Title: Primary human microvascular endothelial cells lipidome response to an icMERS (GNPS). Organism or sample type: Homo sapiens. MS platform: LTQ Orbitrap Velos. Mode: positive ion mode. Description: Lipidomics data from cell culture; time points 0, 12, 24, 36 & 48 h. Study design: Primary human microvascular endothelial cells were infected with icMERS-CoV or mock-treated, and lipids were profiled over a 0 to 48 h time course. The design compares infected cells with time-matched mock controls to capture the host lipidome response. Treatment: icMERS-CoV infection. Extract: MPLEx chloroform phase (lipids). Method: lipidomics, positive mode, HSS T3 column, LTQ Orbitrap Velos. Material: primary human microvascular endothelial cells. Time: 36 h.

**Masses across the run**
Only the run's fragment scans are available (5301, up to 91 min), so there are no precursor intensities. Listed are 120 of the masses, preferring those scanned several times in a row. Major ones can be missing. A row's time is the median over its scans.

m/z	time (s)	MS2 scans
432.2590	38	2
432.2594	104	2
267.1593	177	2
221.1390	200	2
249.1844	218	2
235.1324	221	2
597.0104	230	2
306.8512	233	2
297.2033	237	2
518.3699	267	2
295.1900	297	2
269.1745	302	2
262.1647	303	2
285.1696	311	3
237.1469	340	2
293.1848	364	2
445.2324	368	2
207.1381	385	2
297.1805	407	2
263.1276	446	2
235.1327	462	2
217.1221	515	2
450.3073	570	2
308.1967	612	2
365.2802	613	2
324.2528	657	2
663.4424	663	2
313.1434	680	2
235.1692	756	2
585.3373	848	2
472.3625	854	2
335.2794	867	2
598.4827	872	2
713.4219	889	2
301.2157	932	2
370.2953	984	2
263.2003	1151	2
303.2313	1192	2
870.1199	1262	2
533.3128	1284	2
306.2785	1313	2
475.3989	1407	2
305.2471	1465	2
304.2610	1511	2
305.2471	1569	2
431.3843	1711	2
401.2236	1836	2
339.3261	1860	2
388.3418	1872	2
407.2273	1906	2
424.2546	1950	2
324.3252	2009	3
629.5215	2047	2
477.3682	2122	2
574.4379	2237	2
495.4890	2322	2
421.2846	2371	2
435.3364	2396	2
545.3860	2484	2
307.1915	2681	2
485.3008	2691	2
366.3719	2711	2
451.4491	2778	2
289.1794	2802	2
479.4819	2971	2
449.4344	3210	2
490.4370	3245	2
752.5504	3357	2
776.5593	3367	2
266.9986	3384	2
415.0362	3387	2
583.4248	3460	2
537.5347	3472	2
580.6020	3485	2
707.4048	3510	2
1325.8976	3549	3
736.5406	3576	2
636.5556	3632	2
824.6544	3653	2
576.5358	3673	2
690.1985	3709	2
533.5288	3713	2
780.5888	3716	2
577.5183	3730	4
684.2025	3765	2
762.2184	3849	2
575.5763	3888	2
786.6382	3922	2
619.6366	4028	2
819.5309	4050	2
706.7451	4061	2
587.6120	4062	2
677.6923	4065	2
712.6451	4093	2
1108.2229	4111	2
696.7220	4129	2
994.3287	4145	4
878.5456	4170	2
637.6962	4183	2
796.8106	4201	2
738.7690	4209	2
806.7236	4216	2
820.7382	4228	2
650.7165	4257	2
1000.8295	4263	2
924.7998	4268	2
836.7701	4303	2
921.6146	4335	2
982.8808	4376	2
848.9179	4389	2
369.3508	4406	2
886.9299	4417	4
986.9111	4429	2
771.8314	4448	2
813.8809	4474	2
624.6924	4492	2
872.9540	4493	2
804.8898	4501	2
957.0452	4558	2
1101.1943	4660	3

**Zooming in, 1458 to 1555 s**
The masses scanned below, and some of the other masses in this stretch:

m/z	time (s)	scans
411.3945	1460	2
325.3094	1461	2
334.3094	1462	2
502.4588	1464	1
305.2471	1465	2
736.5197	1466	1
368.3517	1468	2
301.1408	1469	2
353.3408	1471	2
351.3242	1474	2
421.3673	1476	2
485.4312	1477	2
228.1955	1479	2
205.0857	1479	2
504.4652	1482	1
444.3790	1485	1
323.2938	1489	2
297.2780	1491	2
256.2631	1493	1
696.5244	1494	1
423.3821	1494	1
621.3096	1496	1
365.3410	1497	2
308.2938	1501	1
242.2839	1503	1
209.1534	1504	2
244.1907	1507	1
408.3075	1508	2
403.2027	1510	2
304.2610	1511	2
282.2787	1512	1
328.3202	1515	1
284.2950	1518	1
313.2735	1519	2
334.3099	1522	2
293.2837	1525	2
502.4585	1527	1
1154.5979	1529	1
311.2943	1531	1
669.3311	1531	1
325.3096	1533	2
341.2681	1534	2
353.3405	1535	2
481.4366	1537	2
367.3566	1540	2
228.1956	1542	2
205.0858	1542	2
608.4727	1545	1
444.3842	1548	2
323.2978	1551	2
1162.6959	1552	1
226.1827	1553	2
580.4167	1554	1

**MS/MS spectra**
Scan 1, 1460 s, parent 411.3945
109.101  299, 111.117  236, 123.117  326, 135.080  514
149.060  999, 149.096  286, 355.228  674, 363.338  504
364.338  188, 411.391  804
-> Small ions: 149.096 C10H13O+, 135.080 C9H11O+, 123.117 C9H15+, 111.117 C8H15+, 109.101 C8H13+.

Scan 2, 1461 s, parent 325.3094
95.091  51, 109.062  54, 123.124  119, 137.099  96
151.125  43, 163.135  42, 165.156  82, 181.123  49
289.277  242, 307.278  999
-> Composition C21H41O2+; not identified further. A better scan would help confirm this. Some main peaks are unassigned, so the spectrum may be mixed.

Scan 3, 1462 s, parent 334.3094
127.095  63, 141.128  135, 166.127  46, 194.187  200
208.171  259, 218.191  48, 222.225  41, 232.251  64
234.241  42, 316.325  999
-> Composition C22H40NO+; not identified further. A better scan would help confirm this. Some main peaks are unassigned, so the spectrum may be mixed.

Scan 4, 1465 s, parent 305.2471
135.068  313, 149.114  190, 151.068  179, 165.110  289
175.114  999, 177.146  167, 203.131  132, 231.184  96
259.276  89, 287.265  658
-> Composition C20H33O2+; not identified further. A better scan would help confirm this. Some main peaks are unassigned, so the spectrum may be mixed.

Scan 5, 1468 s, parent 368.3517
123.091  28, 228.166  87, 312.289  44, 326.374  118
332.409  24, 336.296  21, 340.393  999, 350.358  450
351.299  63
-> Ion formula probably C23H46NO2+. A better scan would help confirm this. Some main peaks are unassigned, so the spectrum may be mixed.

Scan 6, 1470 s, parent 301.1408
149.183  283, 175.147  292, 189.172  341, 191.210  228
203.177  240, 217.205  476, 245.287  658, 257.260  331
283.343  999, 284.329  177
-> Ion formula probably C16H22NaO4+. This ion alone may not settle the call. Some main peaks are unassigned, so the spectrum may be mixed.

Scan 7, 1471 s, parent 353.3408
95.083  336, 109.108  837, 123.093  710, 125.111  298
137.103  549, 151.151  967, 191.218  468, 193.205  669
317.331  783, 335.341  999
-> Composition C23H45O2+; not identified further. A better scan would help confirm this. Some main peaks are unassigned, so the spectrum may be mixed.

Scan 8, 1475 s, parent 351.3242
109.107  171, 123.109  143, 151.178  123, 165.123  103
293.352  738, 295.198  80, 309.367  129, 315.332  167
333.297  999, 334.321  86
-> Composition C23H43O2+; not identified further. A better scan would help confirm this. Some main peaks are unassigned, so the spectrum may be mixed.

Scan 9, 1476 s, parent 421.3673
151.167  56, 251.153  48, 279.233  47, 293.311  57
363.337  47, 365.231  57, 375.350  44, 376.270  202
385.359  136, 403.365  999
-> Composition C27H49O3+; not identified further. A better scan would help confirm this. Some main peaks are unassigned, so the spectrum may be mixed.

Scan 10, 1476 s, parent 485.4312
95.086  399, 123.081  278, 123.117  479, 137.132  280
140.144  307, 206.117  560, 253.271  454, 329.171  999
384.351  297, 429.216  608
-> Small ions: 140.144 C9H18N+, 137.132 C10H17+, 123.117 C9H15+, 123.081 C8H11O+, 95.086 C7H11+.

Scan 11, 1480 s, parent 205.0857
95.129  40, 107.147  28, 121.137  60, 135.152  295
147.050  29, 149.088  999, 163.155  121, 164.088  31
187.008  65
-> Ion formula probably C12H13O3+. Some main peaks are unassigned, so the spectrum may be mixed.

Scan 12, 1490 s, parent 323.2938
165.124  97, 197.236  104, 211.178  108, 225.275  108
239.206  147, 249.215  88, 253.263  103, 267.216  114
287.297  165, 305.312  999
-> Composition C21H39O2+; not identified further. A better scan would help confirm this. Some main peaks are unassigned, so the spectrum may be mixed.

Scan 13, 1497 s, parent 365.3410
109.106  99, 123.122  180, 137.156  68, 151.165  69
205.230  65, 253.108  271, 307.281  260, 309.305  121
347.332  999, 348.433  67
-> A weak lead: FA 24:2, C24H44O2, [M+H]+.
Peak formulas, by exact mass: 347.332: C24H43O+ (loss of H2O)

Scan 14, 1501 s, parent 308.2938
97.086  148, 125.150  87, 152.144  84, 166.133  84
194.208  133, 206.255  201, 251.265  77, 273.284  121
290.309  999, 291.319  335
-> Ion formula probably C20H38NO+. A better scan would help confirm this. Some main peaks are unassigned, so the spectrum may be mixed.

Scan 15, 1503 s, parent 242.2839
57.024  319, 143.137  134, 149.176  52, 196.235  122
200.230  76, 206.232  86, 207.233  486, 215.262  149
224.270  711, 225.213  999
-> Composition C16H36N+; not identified further. Some main peaks are unassigned, so the spectrum may be mixed.

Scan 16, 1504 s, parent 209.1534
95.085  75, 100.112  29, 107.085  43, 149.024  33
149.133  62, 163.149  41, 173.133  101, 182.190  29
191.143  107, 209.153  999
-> Likely formula C13H20O2 ([M+H]+, ion C13H21O2+).
Peak formulas, by exact mass: 95.085: C7H11+ (loss of C6H10O2); 107.085: C8H11+ (loss of C5H10O2); 149.133: C11H17+ (loss of C2H4O2); 163.149: C12H19+ (loss of CH2O2); 173.133: C13H17+ (loss of 2 H2O); 191.143: C13H19O+ (loss of H2O); 209.153: C13H21O2+ (precursor)

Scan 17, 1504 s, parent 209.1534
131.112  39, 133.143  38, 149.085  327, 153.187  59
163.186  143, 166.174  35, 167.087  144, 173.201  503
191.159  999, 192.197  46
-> Composition C13H21O2+; not identified further. A better scan would help confirm this. Some main peaks are unassigned, so the spectrum may be mixed.

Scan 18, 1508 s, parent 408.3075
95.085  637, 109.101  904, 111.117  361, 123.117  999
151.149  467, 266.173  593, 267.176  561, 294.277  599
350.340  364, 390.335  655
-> Small ions: 151.149 C11H19+, 123.117 C9H15+, 111.117 C8H15+, 109.101 C8H13+, 95.085 C7H11+.

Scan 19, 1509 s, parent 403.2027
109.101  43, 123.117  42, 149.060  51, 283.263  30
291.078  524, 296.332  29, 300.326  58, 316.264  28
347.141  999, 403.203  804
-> Ion formula probably C23H32O4P+.
Structure candidates for C23H31O4P [M+H]+, most likely first: Cc1cc2c(c(C(C)(C)C)c1)OP(=O)(O)Oc1c(cc(C)cc1C(C)(C)C)C2 0.46; something else 0.54
Peak formulas, by exact mass: 109.101: C8H13+; 123.117: C9H15+; 291.078: C15H16O4P+ (loss of C8H16); 347.141: C19H24O4P+ (loss of C4H8); 403.203: C23H32O4P+ (precursor)

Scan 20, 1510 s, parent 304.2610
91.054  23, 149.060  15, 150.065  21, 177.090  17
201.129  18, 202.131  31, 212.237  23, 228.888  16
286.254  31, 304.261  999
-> Composition C18H35NNaO+; not identified further. This ion alone may not settle the call.

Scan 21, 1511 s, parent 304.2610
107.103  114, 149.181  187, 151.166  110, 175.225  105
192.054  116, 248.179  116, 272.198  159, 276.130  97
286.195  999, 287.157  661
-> Composition C18H35NNaO+; not identified further. This ion alone may not settle the call. Some main peaks are unassigned, so the spectrum may be mixed.

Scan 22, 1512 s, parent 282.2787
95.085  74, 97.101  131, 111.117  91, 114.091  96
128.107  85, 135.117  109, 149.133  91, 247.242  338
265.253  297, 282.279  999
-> A weak lead: FA 18:1 amide, C18H35NO, [M+H]+.
Peak formulas, by exact mass: 95.085: C7H11+ (loss of C11H25NO); 97.101: C7H13+ (loss of C11H23NO); 111.117: C8H15+ (loss of C10H21NO); 114.091: C6H12NO+ (loss of C12H24); 128.107: C7H14NO+ (loss of C11H22); 135.117: C10H15+; 149.133: C11H17+; 247.242: C18H31+ (loss of H2O + NH3); 265.253: C18H33O+ (loss of NH3); 282.279: C18H36NO+ (precursor)

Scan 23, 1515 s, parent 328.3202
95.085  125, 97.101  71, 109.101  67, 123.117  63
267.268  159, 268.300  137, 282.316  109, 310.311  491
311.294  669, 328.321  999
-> [M+H]+ of C20H41NO2; a weak lead is NAE 18:0, CCCCCCCCCCCCCCCCCC(=O)NCCO or something close to it. Class: Organonitrogen compounds.
Peak formulas, by exact mass: 95.085: C7H11+; 97.101: C7H13+; 109.101: C8H13+; 123.117: C9H15+; 267.268: C18H35O+ (loss of C2H7NO); 268.300: C18H38N+ (loss of C2H4O2); 282.316: C19H40N+ (loss of CH2O2); 310.311: C20H40NO+ (loss of H2O); 311.294: C20H39O2+ (loss of NH3); 328.321: C20H42NO2+ (precursor)

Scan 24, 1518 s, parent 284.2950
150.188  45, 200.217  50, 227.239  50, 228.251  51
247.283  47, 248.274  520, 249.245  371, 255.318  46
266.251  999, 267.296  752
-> Ion formula probably C18H38NO+. Some main peaks are unassigned, so the spectrum may be mixed.

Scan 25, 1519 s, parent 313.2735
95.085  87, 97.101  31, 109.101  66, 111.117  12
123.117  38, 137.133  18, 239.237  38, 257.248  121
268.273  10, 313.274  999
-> Composition C19H37O3+; not identified further. Class: Glycerolipids.
Peak formulas, by exact mass: 95.085: C7H11+; 97.101: C7H13+; 109.101: C8H13+; 111.117: C8H15+; 123.117: C9H15+ (loss of C10H22O3); 137.133: C10H17+ (loss of C9H20O3); 239.237: C16H31O+ (loss of C3H6O2); 257.248: C16H33O2+ (loss of C3H4O); 313.274: C19H37O3+ (precursor)

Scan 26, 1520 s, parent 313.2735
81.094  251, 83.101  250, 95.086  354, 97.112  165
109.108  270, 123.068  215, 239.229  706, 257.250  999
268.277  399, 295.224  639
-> Ion formula probably C19H37O3+. Some main peaks are unassigned, so the spectrum may be mixed.

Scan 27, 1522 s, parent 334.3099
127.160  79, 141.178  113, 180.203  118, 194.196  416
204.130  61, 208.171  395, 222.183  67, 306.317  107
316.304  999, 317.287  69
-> Ion formula probably C22H40NO+.

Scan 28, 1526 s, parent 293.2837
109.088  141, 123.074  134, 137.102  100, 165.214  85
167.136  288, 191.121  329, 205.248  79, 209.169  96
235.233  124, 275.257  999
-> Composition C20H37O+; not identified further. A better scan would help confirm this. Some main peaks are unassigned, so the spectrum may be mixed.

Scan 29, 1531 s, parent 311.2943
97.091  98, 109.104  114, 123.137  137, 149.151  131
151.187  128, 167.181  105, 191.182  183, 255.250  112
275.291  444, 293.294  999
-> Ion formula probably C20H39O2+. This ion alone may not settle the call. Some main peaks are unassigned, so the spectrum may be mixed.

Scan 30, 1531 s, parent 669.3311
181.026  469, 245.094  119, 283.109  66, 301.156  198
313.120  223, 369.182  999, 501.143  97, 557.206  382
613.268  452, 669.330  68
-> Losses from the precursor: C4H8 to 613.268. Ranked ion formulas (unconfirmed): C34H55O9P2+ 0.23.

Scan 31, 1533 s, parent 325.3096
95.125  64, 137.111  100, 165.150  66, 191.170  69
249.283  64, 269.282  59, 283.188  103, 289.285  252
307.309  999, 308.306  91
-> Composition C21H41O2+; not identified further. A better scan would help confirm this. Some main peaks are unassigned, so the spectrum may be mixed.

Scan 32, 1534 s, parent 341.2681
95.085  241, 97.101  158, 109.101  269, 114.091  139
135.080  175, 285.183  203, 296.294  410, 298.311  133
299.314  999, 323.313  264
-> Ion formula probably C20H37O4+. A better scan would help confirm this.

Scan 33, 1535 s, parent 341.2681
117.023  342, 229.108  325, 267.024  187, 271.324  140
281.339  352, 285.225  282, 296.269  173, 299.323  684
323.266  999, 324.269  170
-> Ion formula probably C20H37O4+. A better scan would help confirm this. Some main peaks are unassigned, so the spectrum may be mixed.

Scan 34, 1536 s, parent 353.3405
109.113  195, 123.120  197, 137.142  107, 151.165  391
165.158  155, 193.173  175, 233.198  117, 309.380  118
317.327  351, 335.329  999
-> Composition C23H45O2+; not identified further. A better scan would help confirm this. Some main peaks are unassigned, so the spectrum may be mixed.

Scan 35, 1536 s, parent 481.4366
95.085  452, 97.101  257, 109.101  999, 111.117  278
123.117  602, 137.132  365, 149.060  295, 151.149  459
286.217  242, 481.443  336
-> Small ions: 151.149 C11H19+, 137.132 C10H17+, 123.117 C9H15+, 111.117 C8H15+, 109.101 C8H13+, 97.101 C7H13+, 95.085 C7H11+. Ranked ion formulas (unconfirmed): C29H57N2O3+ 0.32.

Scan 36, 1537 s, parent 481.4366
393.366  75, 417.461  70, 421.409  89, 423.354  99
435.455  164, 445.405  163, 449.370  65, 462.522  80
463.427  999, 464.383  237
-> Losses from the precursor: H2O to 463.427. Ranked ion formulas (unconfirmed): C29H57N2O3+ 0.57. The first would be C29H56N2O3 as [M+H]+.

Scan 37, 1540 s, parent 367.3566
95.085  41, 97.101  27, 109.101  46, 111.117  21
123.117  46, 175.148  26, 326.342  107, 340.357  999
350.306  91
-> Composition C24H47O2+; not identified further. A better scan would help confirm this. Some main peaks are unassigned, so the spectrum may be mixed.

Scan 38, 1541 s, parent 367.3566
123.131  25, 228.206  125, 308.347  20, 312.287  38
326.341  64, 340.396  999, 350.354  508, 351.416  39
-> Composition C24H47O2+; not identified further. A better scan would help confirm this. Some main peaks are unassigned, so the spectrum may be mixed.

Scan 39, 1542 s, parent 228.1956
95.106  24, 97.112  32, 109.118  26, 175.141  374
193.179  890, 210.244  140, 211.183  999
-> Composition C13H26NO2+; not identified further. A better scan would help confirm this. Some main peaks are unassigned, so the spectrum may be mixed.

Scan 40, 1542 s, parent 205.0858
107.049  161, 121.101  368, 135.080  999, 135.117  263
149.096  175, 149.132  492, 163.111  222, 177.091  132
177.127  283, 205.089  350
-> Ion formula probably C12H13O3+.
Peak formulas, by exact mass: 107.049: C7H7O+ (loss of C5H6O2); 121.101: C9H13+ (loss of C3O3); 135.080: C9H11O+ (loss of C3H2O2); 149.096: C10H13O+ (loss of C2O2); 177.091: C11H13O2+ (loss of CO)

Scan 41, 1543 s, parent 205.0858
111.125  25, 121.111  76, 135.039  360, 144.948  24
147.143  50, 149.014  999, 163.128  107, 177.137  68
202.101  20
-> Ion formula probably C12H13O3+. A better scan would help confirm this. Some main peaks are unassigned, so the spectrum may be mixed.

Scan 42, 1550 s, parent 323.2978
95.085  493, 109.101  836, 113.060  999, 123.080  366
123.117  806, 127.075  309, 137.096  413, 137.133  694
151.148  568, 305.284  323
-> Small ions: 123.117 C9H15+, 123.080 C8H11O+, 113.060 C6H9O2+, 109.101 C8H13+, 95.085 C7H11+.

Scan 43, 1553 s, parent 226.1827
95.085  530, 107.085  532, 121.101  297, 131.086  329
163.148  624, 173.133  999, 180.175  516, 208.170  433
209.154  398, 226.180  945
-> Unknown.

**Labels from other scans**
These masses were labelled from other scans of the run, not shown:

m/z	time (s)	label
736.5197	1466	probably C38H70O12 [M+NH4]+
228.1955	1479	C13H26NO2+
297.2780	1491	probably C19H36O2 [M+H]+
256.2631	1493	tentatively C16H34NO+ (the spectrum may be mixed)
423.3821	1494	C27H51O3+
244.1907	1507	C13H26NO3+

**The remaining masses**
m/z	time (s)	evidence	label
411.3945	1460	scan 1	unlabelled
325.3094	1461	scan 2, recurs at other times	probably C21H41O2+ (the spectrum may be mixed) (perhaps background, or a peak's tail)
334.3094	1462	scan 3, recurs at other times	probably C22H40NO+ (the spectrum may be mixed) (perhaps background, or a peak's tail)
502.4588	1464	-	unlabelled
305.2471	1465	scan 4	probably C20H33O2+ (the spectrum may be mixed)
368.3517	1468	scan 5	tentatively C23H46NO2+ (the spectrum may be mixed)
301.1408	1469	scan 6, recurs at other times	tentatively C16H22NaO4+ (the spectrum may be mixed) (perhaps background, or a peak's tail)
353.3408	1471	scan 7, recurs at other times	probably C23H45O2+ (the spectrum may be mixed) (perhaps background, or a peak's tail)
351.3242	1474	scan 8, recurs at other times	probably C23H43O2+ (the spectrum may be mixed) (perhaps background, or a peak's tail)
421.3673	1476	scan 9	probably C27H49O3+ (the spectrum may be mixed)
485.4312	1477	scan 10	unlabelled
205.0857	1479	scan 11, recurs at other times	tentatively C12H13O3+ (the spectrum may be mixed) (perhaps background, or a peak's tail)
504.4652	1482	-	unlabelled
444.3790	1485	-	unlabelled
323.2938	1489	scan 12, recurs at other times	probably C21H39O2+ (the spectrum may be mixed) (perhaps background, or a peak's tail)
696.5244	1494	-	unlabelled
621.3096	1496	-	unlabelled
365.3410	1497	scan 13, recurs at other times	tentatively FA 24:2, C24H44O2 [M+H]+ (perhaps background, or a peak's tail)
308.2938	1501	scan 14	tentatively C20H38NO+ (the spectrum may be mixed)
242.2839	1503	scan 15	probably C16H36N+ (the spectrum may be mixed)
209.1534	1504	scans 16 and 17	probably C13H20O2 [M+H]+
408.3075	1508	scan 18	unlabelled
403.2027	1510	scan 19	tentatively C23H32O4P+
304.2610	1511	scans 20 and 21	probably C18H35NNaO+
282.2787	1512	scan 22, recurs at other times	tentatively FA 18:1 amide, C18H35NO [M+H]+, usually a lab contaminant (perhaps background, or a peak's tail)
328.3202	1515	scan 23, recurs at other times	tentatively NAE 18:0 or an isomer, C20H41NO2 [M+H]+ (perhaps background, or a peak's tail)
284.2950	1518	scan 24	tentatively C18H38NO+ (the spectrum may be mixed)
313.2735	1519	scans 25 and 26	C19H37O3+
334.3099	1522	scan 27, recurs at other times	tentatively C22H40NO+ (perhaps background, or a peak's tail)
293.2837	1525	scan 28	probably C20H37O+ (the spectrum may be mixed)
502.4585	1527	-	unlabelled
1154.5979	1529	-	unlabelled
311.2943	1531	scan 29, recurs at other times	tentatively C20H39O2+ (the spectrum may be mixed) (perhaps background, or a peak's tail)
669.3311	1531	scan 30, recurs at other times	unlabelled (perhaps background, or a peak's tail)
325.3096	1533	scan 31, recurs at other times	probably C21H41O2+ (the spectrum may be mixed) (perhaps background, or a peak's tail)
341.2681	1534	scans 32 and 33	tentatively C20H37O4+
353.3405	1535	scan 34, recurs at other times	probably C23H45O2+ (the spectrum may be mixed) (perhaps background, or a peak's tail)
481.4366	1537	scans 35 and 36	unlabelled
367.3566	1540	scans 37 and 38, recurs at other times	probably C24H47O2+ (the spectrum may be mixed) (perhaps background, or a peak's tail)
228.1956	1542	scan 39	probably C13H26NO2+ (the spectrum may be mixed)
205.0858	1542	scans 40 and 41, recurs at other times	tentatively C12H13O3+ (perhaps background, or a peak's tail)
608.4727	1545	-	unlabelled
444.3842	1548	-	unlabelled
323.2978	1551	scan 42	unlabelled
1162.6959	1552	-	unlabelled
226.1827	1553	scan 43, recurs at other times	unlabelled (perhaps background, or a peak's tail)
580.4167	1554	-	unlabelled